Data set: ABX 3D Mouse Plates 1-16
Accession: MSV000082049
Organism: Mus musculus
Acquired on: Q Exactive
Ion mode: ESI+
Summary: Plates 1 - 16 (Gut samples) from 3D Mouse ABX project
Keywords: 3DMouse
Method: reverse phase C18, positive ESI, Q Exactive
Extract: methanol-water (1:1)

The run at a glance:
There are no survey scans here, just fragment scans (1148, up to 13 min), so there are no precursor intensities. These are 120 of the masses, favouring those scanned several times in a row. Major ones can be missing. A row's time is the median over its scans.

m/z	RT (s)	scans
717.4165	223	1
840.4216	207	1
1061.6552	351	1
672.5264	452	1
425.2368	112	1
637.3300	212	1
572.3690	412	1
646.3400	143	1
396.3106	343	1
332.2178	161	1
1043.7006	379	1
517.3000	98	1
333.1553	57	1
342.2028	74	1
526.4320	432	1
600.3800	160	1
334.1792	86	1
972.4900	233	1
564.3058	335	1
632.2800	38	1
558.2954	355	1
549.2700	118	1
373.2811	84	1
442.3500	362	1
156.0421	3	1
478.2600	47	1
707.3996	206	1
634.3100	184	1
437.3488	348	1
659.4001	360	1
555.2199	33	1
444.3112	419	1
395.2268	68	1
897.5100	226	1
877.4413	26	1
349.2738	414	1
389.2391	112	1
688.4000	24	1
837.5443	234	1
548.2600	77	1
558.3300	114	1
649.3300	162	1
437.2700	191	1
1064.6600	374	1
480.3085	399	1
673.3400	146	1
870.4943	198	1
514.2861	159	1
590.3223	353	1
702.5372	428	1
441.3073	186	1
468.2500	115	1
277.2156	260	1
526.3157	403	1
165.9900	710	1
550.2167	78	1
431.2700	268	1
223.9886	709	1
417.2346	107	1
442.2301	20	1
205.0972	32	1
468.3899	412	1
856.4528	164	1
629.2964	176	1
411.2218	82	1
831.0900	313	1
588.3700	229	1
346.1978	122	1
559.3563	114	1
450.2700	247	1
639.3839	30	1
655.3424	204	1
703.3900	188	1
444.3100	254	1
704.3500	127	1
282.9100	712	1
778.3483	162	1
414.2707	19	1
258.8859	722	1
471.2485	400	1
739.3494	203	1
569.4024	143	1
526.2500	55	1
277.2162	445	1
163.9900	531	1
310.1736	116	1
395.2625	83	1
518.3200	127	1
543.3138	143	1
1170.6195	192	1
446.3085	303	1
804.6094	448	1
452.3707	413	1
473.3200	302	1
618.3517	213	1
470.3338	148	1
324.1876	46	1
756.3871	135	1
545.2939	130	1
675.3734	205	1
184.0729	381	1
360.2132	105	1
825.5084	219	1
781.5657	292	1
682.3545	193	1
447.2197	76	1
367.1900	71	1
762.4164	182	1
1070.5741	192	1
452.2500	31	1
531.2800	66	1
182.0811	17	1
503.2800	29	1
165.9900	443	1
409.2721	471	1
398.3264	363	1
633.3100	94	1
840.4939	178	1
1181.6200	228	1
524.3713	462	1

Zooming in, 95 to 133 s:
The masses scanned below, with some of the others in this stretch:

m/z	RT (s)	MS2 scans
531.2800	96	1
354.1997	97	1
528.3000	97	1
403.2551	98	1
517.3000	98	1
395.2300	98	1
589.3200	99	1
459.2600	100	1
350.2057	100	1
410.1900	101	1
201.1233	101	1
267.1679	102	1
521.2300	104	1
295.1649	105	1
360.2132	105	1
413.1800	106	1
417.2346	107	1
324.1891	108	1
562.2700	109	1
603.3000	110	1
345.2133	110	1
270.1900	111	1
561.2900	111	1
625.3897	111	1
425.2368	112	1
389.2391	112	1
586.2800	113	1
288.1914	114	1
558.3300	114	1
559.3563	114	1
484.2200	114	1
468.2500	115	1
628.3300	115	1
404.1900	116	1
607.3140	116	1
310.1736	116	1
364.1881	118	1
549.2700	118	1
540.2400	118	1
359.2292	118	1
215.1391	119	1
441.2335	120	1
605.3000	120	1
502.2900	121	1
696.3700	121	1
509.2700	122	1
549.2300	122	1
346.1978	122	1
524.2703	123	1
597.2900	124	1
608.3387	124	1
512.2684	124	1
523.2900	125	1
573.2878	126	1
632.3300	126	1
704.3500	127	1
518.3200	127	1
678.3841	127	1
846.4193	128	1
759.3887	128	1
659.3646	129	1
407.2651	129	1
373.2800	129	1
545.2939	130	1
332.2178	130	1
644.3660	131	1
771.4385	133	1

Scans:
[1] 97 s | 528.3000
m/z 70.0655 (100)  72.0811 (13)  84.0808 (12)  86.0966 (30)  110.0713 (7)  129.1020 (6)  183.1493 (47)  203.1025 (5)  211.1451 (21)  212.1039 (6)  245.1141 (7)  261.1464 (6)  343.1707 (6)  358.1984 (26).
Tentative composition C24H42N5O8+.
Peak assignments: 358.1984: C16H28N3O6+ | 245.1141: C10H17N2O5+ | 212.1039: C9H14N3O3+ | 211.1451: C11H19N2O2+ | 203.1025: C8H15N2O4+ | 183.1493: C10H19N2O+ | 110.0713: C5H8N3+ | 86.0966: C5H12N+ | 84.0808: C5H10N+ | 72.0811: C4H10N+ | 70.0655: C4H8N+

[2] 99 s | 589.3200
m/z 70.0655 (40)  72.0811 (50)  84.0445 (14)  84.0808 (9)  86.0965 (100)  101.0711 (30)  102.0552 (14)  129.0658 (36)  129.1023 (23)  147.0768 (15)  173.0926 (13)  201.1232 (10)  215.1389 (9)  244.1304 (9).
Low-mass fragments fit 173.0926 C7H13N2O3+, 147.0768 C5H11N2O3+, 129.0658 C5H9N2O2+, 102.0552 C4H8NO2+, 101.0711 C4H9N2O+, 86.0965 C5H12N+, 84.0808 C5H10N+, 84.0445 C4H6NO+, 72.0811 C4H10N+, 70.0655 C4H8N+. Possible markers: 86.0965 (leucine or isoleucine immonium), 70.0655 (proline immonium).

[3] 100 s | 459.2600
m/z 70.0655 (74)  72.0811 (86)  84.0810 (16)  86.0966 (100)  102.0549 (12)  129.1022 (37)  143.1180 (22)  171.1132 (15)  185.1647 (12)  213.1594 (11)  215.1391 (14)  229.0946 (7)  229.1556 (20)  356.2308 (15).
Tentative composition C24H35N4O5+. The call may need more than this one scan.
Peak assignments: 356.2308: C18H32N2O5+• | 229.1556: C11H21N2O3+ | 215.1391: C10H19N2O3+ | 213.1594: C11H21N2O2+ | 185.1647: C10H21N2O+ | 171.1132: C8H15N2O2+ | 143.1180: C7H15N2O+ | 102.0549: C4H8NO2+ | 86.0966: C5H12N+ | 84.0810: C5H10N+ | 72.0811: C4H10N+ | 70.0655: C4H8N+
Structure candidates for C24H34N4O5 [M+H]+, most likely first: CC(C)C(N)C(=O)N1CCCC1C(=O)N1CCCC1C(=O)NC(Cc1ccccc1)C(=O)O (in silico) (0.16) | none of these (0.84)

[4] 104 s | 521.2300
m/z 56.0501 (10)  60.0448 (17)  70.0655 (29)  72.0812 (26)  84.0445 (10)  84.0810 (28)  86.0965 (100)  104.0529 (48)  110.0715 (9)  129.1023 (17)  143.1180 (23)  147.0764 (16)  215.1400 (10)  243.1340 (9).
Low-mass fragments fit 147.0764 C5H11N2O3+, 143.1180 C7H15N2O+, 110.0715 C5H8N3+, 86.0965 C5H12N+, 84.0810 C5H10N+, 84.0445 C4H6NO+, 72.0812 C4H10N+, 70.0655 C4H8N+, 60.0448 C2H6NO+, 56.0501 C3H6N+. Possible markers: 86.0965 (leucine or isoleucine immonium), 84.0810 (lysine or pipecolate immonium), 70.0655 (proline immonium).

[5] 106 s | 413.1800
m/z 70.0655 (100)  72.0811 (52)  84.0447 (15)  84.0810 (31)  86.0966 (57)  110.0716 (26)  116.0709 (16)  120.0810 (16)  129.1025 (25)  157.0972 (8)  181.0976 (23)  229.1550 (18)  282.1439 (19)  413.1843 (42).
Low-mass fragments fit 157.0972 C7H13N2O2+, 116.0709 C5H10NO2+, 110.0716 C5H8N3+, 86.0966 C5H12N+, 84.0810 C5H10N+, 84.0447 C4H6NO+, 72.0811 C4H10N+, 70.0655 C4H8N+. Possible markers: 110.0716 (histidine immonium), 86.0966 (leucine or isoleucine immonium), 84.0810 (lysine or pipecolate immonium).

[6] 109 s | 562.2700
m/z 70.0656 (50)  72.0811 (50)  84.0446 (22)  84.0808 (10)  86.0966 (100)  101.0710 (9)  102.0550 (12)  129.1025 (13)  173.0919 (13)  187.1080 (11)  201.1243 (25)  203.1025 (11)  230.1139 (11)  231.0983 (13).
Ion C23H40N5O11+, likely [M+H]+ of C23H39N5O11; structure open.
Peak assignments: 231.0983: C9H15N2O5+ | 230.1139: C9H16N3O4+ | 203.1025: C8H15N2O4+ | 201.1243: C9H17N2O3+ | 187.1080: C8H15N2O3+ | 173.0919: C7H13N2O3+ | 102.0550: C4H8NO2+ | 101.0710: C4H9N2O+ | 86.0966: C5H12N+ | 84.0808: C5H10N+ | 84.0446: C4H6NO+ | 72.0811: C4H10N+ | 70.0656: C4H8N+

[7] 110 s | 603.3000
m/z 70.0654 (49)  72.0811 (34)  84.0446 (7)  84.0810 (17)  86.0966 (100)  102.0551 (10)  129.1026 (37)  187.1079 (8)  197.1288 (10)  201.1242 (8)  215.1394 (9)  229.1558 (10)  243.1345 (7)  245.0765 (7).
Low-mass fragments fit 102.0551 C4H8NO2+, 86.0966 C5H12N+, 84.0810 C5H10N+, 84.0446 C4H6NO+, 72.0811 C4H10N+, 70.0654 C4H8N+. Possible markers: 86.0966 (leucine or isoleucine immonium), 84.0810 (lysine or pipecolate immonium), 70.0654 (proline immonium).

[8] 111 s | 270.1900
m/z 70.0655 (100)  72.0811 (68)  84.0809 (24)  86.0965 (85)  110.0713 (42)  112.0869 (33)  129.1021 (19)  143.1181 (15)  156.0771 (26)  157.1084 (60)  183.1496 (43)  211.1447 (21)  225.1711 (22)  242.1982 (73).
Tentative composition C12H24N5O2+.
Peak assignments: 242.1982: C11H24N5O+ (CO lost) | 225.1711: C11H21N4O+ (CH3NO lost) | 211.1447: C11H19N2O2+ (CH5N3 lost) | 183.1496: C10H19N2O+ (C2H5N3O lost) | 157.1084: C6H13N4O+ | 156.0771: C6H10N3O2+ | 143.1181: C7H15N2O+ | 112.0869: C5H10N3+ | 110.0713: C5H8N3+ | 86.0965: C5H12N+ | 84.0809: C5H10N+ | 72.0811: C4H10N+ | 70.0655: C4H8N+

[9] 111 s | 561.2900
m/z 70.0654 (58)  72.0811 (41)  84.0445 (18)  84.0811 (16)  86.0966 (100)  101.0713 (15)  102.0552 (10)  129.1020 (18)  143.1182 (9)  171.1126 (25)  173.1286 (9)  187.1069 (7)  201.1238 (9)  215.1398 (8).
Tentative composition C23H41N6O10+. Another ion of the same compound would help confirm this.
Peak assignments: 215.1398: C10H19N2O3+ | 201.1238: C9H17N2O3+ | 173.1286: C8H17N2O2+ | 171.1126: C8H15N2O2+ | 143.1182: C7H15N2O+ | 102.0552: C4H8NO2+ | 101.0713: C4H9N2O+ | 86.0966: C5H12N+ | 84.0811: C5H10N+ | 84.0445: C4H6NO+ | 72.0811: C4H10N+ | 70.0654: C4H8N+

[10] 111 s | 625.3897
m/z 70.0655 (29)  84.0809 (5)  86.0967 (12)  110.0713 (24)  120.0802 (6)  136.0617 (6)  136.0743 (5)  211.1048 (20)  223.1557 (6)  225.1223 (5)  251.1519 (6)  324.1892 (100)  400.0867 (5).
Ion C28H54N6NaO8+, likely [2M+Na]+ of C14H27N3O4; structure open. Another ion of the same compound would help confirm this.
Peak assignments: 223.1557: C11H19N4O+ | 136.0617: C5H6N5+ | 110.0713: C5H8N3+ | 86.0967: C5H12N+ | 84.0809: C5H10N+ | 70.0655: C4H8N+

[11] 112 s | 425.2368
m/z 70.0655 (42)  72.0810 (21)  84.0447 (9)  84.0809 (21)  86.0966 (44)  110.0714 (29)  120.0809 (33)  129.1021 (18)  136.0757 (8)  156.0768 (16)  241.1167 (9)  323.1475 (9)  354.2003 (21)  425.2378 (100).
Tentative composition C18H34N4NaO6+. Another ion of the same compound would help confirm this.
Peak assignments: 425.2378: C18H34N4NaO6+ (precursor) | 354.2003: C15H29N3NaO5+ (C3H5NO lost) | 241.1167: C9H18N2NaO4+ | 156.0768: C6H10N3O2+ | 136.0757: C8H10NO+ | 110.0714: C5H8N3+ | 86.0966: C5H12N+ | 84.0809: C5H10N+ | 84.0447: C4H6NO+ | 72.0810: C4H10N+ | 70.0655: C4H8N+

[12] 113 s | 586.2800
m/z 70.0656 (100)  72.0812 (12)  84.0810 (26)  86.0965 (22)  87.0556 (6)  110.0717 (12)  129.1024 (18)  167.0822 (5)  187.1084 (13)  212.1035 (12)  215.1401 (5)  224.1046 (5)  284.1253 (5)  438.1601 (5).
Low-mass fragments fit 87.0556 C3H7N2O+, 86.0965 C5H12N+, 84.0810 C5H10N+, 72.0812 C4H10N+, 70.0656 C4H8N+. Possible markers: 86.0965 (leucine or isoleucine immonium), 84.0810 (lysine or pipecolate immonium), 70.0656 (proline immonium).

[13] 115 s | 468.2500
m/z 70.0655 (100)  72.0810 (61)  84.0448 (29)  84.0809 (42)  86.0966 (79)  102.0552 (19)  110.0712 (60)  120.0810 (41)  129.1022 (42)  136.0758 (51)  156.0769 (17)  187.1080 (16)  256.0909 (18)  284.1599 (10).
Tentative composition C26H34N3O5+. The call may need more than this one scan.
Peak assignments: 284.1599: C13H22N3O4+ | 187.1080: C8H15N2O3+ | 156.0769: C6H10N3O2+ | 136.0758: C8H10NO+ | 110.0712: C5H8N3+ | 102.0552: C4H8NO2+ | 86.0966: C5H12N+ | 84.0809: C5H10N+ | 84.0448: C4H6NO+ | 72.0810: C4H10N+ | 70.0655: C4H8N+

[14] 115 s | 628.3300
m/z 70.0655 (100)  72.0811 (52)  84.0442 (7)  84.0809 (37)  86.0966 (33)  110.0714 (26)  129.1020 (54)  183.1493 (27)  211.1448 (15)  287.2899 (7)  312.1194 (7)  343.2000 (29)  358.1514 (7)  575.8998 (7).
Ion C27H46N7O10+, likely [M+H]+ of C27H45N7O10; structure open.
Peak assignments: 358.1514: C16H24NO8+ | 211.1448: C11H19N2O2+ | 183.1493: C10H19N2O+ | 110.0714: C5H8N3+ | 86.0966: C5H12N+ | 84.0809: C5H10N+ | 84.0442: C4H6NO+ | 72.0811: C4H10N+ | 70.0655: C4H8N+

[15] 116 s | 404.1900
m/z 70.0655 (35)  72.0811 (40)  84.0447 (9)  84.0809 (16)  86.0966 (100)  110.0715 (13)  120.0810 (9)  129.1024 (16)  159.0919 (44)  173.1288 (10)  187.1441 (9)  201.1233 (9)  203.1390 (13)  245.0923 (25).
Low-mass fragments fit 173.1288 C8H17N2O2+, 159.0919 C10H11N2+, 110.0715 C5H8N3+, 86.0966 C5H12N+, 84.0809 C5H10N+, 84.0447 C4H6NO+, 72.0811 C4H10N+, 70.0655 C4H8N+. Possible markers: 159.0919 (tryptophan immonium), 86.0966 (leucine or isoleucine immonium), 84.0809 (lysine or pipecolate immonium).

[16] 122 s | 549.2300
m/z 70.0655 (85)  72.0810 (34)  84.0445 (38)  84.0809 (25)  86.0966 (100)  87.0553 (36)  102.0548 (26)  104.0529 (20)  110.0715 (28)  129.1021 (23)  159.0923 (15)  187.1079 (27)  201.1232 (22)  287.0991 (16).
Low-mass fragments fit 159.0923 C10H11N2+, 110.0715 C5H8N3+, 102.0548 C4H8NO2+, 87.0553 C3H7N2O+, 86.0966 C5H12N+, 84.0809 C5H10N+, 84.0445 C4H6NO+, 72.0810 C4H10N+, 70.0655 C4H8N+. Possible markers: 159.0923 (tryptophan immonium), 110.0715 (histidine immonium), 86.0966 (leucine or isoleucine immonium). Ranked ion formulas (unconfirmed): C24H33N6O9+ 0.12.

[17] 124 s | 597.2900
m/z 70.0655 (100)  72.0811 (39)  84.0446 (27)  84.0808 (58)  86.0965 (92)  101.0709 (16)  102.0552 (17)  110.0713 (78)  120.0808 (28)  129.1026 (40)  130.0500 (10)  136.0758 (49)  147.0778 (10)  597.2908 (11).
Low-mass fragments fit 136.0758 C8H10NO+, 130.0500 C5H8NO3+, 110.0713 C5H8N3+, 102.0552 C4H8NO2+, 101.0709 C4H9N2O+, 86.0965 C5H12N+, 84.0808 C5H10N+, 84.0446 C4H6NO+, 72.0811 C4H10N+, 70.0655 C4H8N+. Possible markers: 136.0758 (tyrosine immonium), 110.0713 (histidine immonium), 86.0965 (leucine or isoleucine immonium).

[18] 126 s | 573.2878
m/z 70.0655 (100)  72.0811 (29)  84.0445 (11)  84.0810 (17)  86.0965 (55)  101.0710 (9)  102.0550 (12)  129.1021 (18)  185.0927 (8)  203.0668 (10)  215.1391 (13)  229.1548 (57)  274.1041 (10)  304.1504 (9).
Low-mass fragments fit 102.0550 C4H8NO2+, 101.0710 C4H9N2O+, 86.0965 C5H12N+, 84.0810 C5H10N+, 84.0445 C4H6NO+, 72.0811 C4H10N+, 70.0655 C4H8N+. Possible markers: 86.0965 (leucine or isoleucine immonium), 84.0810 (lysine or pipecolate immonium), 70.0655 (proline immonium). Ranked ion formulas (unconfirmed): C24H41N6O10+ 0.25.

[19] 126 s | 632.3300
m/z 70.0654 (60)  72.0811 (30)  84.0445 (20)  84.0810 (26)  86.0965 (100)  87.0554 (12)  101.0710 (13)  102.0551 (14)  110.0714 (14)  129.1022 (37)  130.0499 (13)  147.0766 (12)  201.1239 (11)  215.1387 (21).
Low-mass fragments fit 147.0766 C5H11N2O3+, 130.0499 C5H8NO3+, 110.0714 C5H8N3+, 102.0551 C4H8NO2+, 101.0710 C4H9N2O+, 87.0554 C3H7N2O+, 86.0965 C5H12N+, 84.0810 C5H10N+, 84.0445 C4H6NO+, 72.0811 C4H10N+, 70.0654 C4H8N+. Possible markers: 86.0965 (leucine or isoleucine immonium), 84.0810 (lysine or pipecolate immonium), 84.0445 (glutamate or glutamine fragment).

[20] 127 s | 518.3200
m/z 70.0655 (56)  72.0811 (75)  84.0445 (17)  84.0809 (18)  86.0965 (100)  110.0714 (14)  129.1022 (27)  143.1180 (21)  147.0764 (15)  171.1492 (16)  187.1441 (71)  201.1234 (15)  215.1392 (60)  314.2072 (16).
Tentative composition C23H44N5O8+.
Peak assignments: 314.2072: C15H28N3O4+ | 215.1392: C10H19N2O3+ | 201.1234: C9H17N2O3+ | 187.1441: C9H19N2O2+ | 171.1492: C9H19N2O+ | 147.0764: C5H11N2O3+ | 143.1180: C7H15N2O+ | 110.0714: C5H8N3+ | 86.0965: C5H12N+ | 84.0809: C5H10N+ | 84.0445: C4H6NO+ | 72.0811: C4H10N+ | 70.0655: C4H8N+

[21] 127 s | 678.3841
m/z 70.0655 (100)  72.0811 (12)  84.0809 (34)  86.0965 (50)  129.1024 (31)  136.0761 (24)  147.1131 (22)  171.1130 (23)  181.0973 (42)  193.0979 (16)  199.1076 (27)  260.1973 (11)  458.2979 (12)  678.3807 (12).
Low-mass fragments fit 171.1130 C8H15N2O2+, 147.1131 C6H15N2O2+, 136.0761 C8H10NO+, 86.0965 C5H12N+, 84.0809 C5H10N+, 72.0811 C4H10N+, 70.0655 C4H8N+. Possible markers: 136.0761 (tyrosine immonium), 86.0965 (leucine or isoleucine immonium), 84.0809 (lysine or pipecolate immonium).

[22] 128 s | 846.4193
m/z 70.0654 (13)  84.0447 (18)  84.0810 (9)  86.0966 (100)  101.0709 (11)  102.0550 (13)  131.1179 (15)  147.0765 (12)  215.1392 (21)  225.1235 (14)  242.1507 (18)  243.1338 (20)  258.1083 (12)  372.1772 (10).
Tentative composition C35H60N9O15+.
Peak assignments: 258.1083: C10H16N3O5+ | 243.1338: C11H19N2O4+ | 242.1507: C11H20N3O3+ | 225.1235: C11H17N2O3+ | 215.1392: C10H19N2O3+ | 147.0765: C5H11N2O3+ | 131.1179: C6H15N2O+ | 102.0550: C4H8NO2+ | 101.0709: C4H9N2O+ | 86.0966: C5H12N+ | 84.0810: C5H10N+ | 84.0447: C4H6NO+ | 70.0654: C4H8N+

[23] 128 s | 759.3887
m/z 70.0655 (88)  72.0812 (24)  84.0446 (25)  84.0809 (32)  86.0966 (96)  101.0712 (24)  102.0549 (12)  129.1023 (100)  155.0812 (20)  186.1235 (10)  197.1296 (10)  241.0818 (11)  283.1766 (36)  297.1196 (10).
Low-mass fragments fit 102.0549 C4H8NO2+, 101.0712 C4H9N2O+, 86.0966 C5H12N+, 84.0809 C5H10N+, 84.0446 C4H6NO+, 72.0812 C4H10N+, 70.0655 C4H8N+. Possible markers: 86.0966 (leucine or isoleucine immonium), 84.0809 (lysine or pipecolate immonium), 84.0446 (glutamate or glutamine fragment).

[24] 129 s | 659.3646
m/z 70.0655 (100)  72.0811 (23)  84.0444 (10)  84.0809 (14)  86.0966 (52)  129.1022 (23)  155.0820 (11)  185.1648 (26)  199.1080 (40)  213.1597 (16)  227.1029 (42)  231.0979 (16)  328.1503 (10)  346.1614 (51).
Low-mass fragments fit 155.0820 C7H11N2O2+, 86.0966 C5H12N+, 84.0809 C5H10N+, 84.0444 C4H6NO+, 72.0811 C4H10N+, 70.0655 C4H8N+. Possible markers: 86.0966 (leucine or isoleucine immonium), 70.0655 (proline immonium). Ranked ion formulas (unconfirmed): C34H51N4O9+ 0.09.

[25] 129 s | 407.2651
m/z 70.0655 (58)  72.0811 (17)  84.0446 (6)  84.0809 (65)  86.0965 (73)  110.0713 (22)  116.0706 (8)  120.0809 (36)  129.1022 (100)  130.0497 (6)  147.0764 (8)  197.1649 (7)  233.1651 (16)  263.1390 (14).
Ion C21H35N4O4+, likely [M+H]+ of C21H34N4O4; structure open.
Peak assignments: 263.1390: C14H19N2O3+ | 233.1651: C14H21N2O+ | 197.1649: C11H21N2O+ | 147.0764: C5H11N2O3+ | 130.0497: C5H8NO3+ | 116.0706: C5H10NO2+ | 110.0713: C5H8N3+ | 86.0965: C5H12N+ | 84.0809: C5H10N+ | 84.0446: C4H6NO+ | 72.0811: C4H10N+ | 70.0655: C4H8N+
Structure candidates for C21H34N4O4 [M+H]+, most likely first: Lys-Leu-Phe, CC(C)CC(NC(=O)C(N)CCCCN)C(=O)NC(Cc1ccccc1)C(=O)O (0.17) | Lys-Ile-Phe, CCC(C)C(NC(=O)C(N)CCCCN)C(=O)NC(Cc1ccccc1)C(=O)O (0.12) | Leu-Lys-Phe, CC(C)CC(N)C(=O)NC(CCCCN)C(=O)NC(Cc1ccccc1)C(=O)O (0.05) | none of these (0.66)

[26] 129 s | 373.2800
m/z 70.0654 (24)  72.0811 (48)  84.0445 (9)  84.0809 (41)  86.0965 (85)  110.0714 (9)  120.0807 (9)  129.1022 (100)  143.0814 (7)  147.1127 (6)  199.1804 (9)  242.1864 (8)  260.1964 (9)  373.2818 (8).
[M+H]+ of C18H36N4O4; a weak lead is Lys-Ile-Leu, CCC(C)C(NC(=O)C(N)CCCCN)C(=O)NC(CC(C)C)C(=O)O or something close to it. Class: Polypeptides.
Peak assignments: 373.2818: C18H37N4O4+ (precursor) | 260.1964: C12H26N3O3+ | 242.1864: C12H24N3O2+ | 199.1804: C11H23N2O+ | 147.1127: C6H15N2O2+ | 143.0814: C6H11N2O2+ | 110.0714: C5H8N3+ | 86.0965: C5H12N+ | 84.0809: C5H10N+ | 84.0445: C4H6NO+ | 72.0811: C4H10N+ | 70.0654: C4H8N+

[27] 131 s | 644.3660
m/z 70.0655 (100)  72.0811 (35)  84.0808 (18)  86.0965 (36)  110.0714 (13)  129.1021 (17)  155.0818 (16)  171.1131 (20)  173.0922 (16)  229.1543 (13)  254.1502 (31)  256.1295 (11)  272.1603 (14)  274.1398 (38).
Low-mass fragments fit 173.0922 C7H13N2O3+, 171.1131 C8H15N2O2+, 155.0818 C7H11N2O2+, 110.0714 C5H8N3+, 86.0965 C5H12N+, 84.0808 C5H10N+, 72.0811 C4H10N+, 70.0655 C4H8N+. Possible markers: 86.0965 (leucine or isoleucine immonium), 84.0808 (lysine or pipecolate immonium), 70.0655 (proline immonium).

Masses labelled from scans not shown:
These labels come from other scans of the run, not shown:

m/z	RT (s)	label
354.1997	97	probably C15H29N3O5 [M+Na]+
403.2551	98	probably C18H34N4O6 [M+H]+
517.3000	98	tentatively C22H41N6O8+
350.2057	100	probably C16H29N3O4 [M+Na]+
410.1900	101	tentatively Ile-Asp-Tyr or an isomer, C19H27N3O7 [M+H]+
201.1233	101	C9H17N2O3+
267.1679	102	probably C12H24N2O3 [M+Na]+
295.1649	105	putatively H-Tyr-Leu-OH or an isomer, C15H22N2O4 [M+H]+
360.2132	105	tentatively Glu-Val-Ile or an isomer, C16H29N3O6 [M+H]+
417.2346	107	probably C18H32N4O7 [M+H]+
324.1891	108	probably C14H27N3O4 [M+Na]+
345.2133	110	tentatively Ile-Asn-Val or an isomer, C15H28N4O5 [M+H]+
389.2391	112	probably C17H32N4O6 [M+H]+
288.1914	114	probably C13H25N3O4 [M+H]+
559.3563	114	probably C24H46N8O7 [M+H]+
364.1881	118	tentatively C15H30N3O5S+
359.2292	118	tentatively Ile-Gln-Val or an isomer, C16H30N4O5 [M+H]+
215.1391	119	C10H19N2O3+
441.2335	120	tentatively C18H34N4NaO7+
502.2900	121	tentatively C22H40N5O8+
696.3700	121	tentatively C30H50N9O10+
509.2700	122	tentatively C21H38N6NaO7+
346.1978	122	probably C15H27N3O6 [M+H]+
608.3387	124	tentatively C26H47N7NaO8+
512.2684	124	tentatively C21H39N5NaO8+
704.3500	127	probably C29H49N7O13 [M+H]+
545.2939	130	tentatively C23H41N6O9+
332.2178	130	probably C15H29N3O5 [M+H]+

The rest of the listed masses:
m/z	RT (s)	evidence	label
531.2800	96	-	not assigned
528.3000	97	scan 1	tentatively C24H42N5O8+
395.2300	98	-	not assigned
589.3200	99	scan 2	not assigned
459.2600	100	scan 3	tentatively C24H35N4O5+
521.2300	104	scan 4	not assigned
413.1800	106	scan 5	not assigned
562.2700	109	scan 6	probably C23H39N5O11 [M+H]+
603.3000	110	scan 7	not assigned
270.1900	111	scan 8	tentatively C12H24N5O2+
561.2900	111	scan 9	tentatively C23H41N6O10+
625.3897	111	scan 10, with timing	probably [2M+Na]+ of the molecule that gives 324.1891 (C14H27N3O4)
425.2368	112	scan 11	tentatively C18H34N4NaO6+
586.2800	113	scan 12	not assigned
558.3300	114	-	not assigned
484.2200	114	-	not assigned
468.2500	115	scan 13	tentatively C26H34N3O5+
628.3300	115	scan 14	probably C27H45N7O10 [M+H]+
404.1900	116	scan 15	not assigned
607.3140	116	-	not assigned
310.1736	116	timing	probably [M+Na]+ of the molecule that gives 288.1914 (C13H25N3O4)
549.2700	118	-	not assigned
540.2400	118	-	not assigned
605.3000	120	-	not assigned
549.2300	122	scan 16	not assigned
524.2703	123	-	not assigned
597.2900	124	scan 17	not assigned
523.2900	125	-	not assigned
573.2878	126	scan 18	not assigned
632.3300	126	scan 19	not assigned
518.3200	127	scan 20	tentatively C23H44N5O8+
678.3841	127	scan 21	not assigned
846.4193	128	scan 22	tentatively C35H60N9O15+
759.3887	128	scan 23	not assigned
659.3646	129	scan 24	not assigned
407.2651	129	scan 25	probably C21H34N4O4 [M+H]+
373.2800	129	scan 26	tentatively Lys-Ile-Leu or an isomer, C18H36N4O4 [M+H]+
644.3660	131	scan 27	not assigned
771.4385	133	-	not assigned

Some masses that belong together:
- At 108 s, 2 masses probably come from one molecule, C14H27N3O4: 324.1891 [M+Na]+ and 625.3897 [2M+Na]+.
- At 114 s, 2 masses probably come from one molecule, C13H25N3O4: 288.1914 [M+H]+ and 310.1736 [M+Na]+.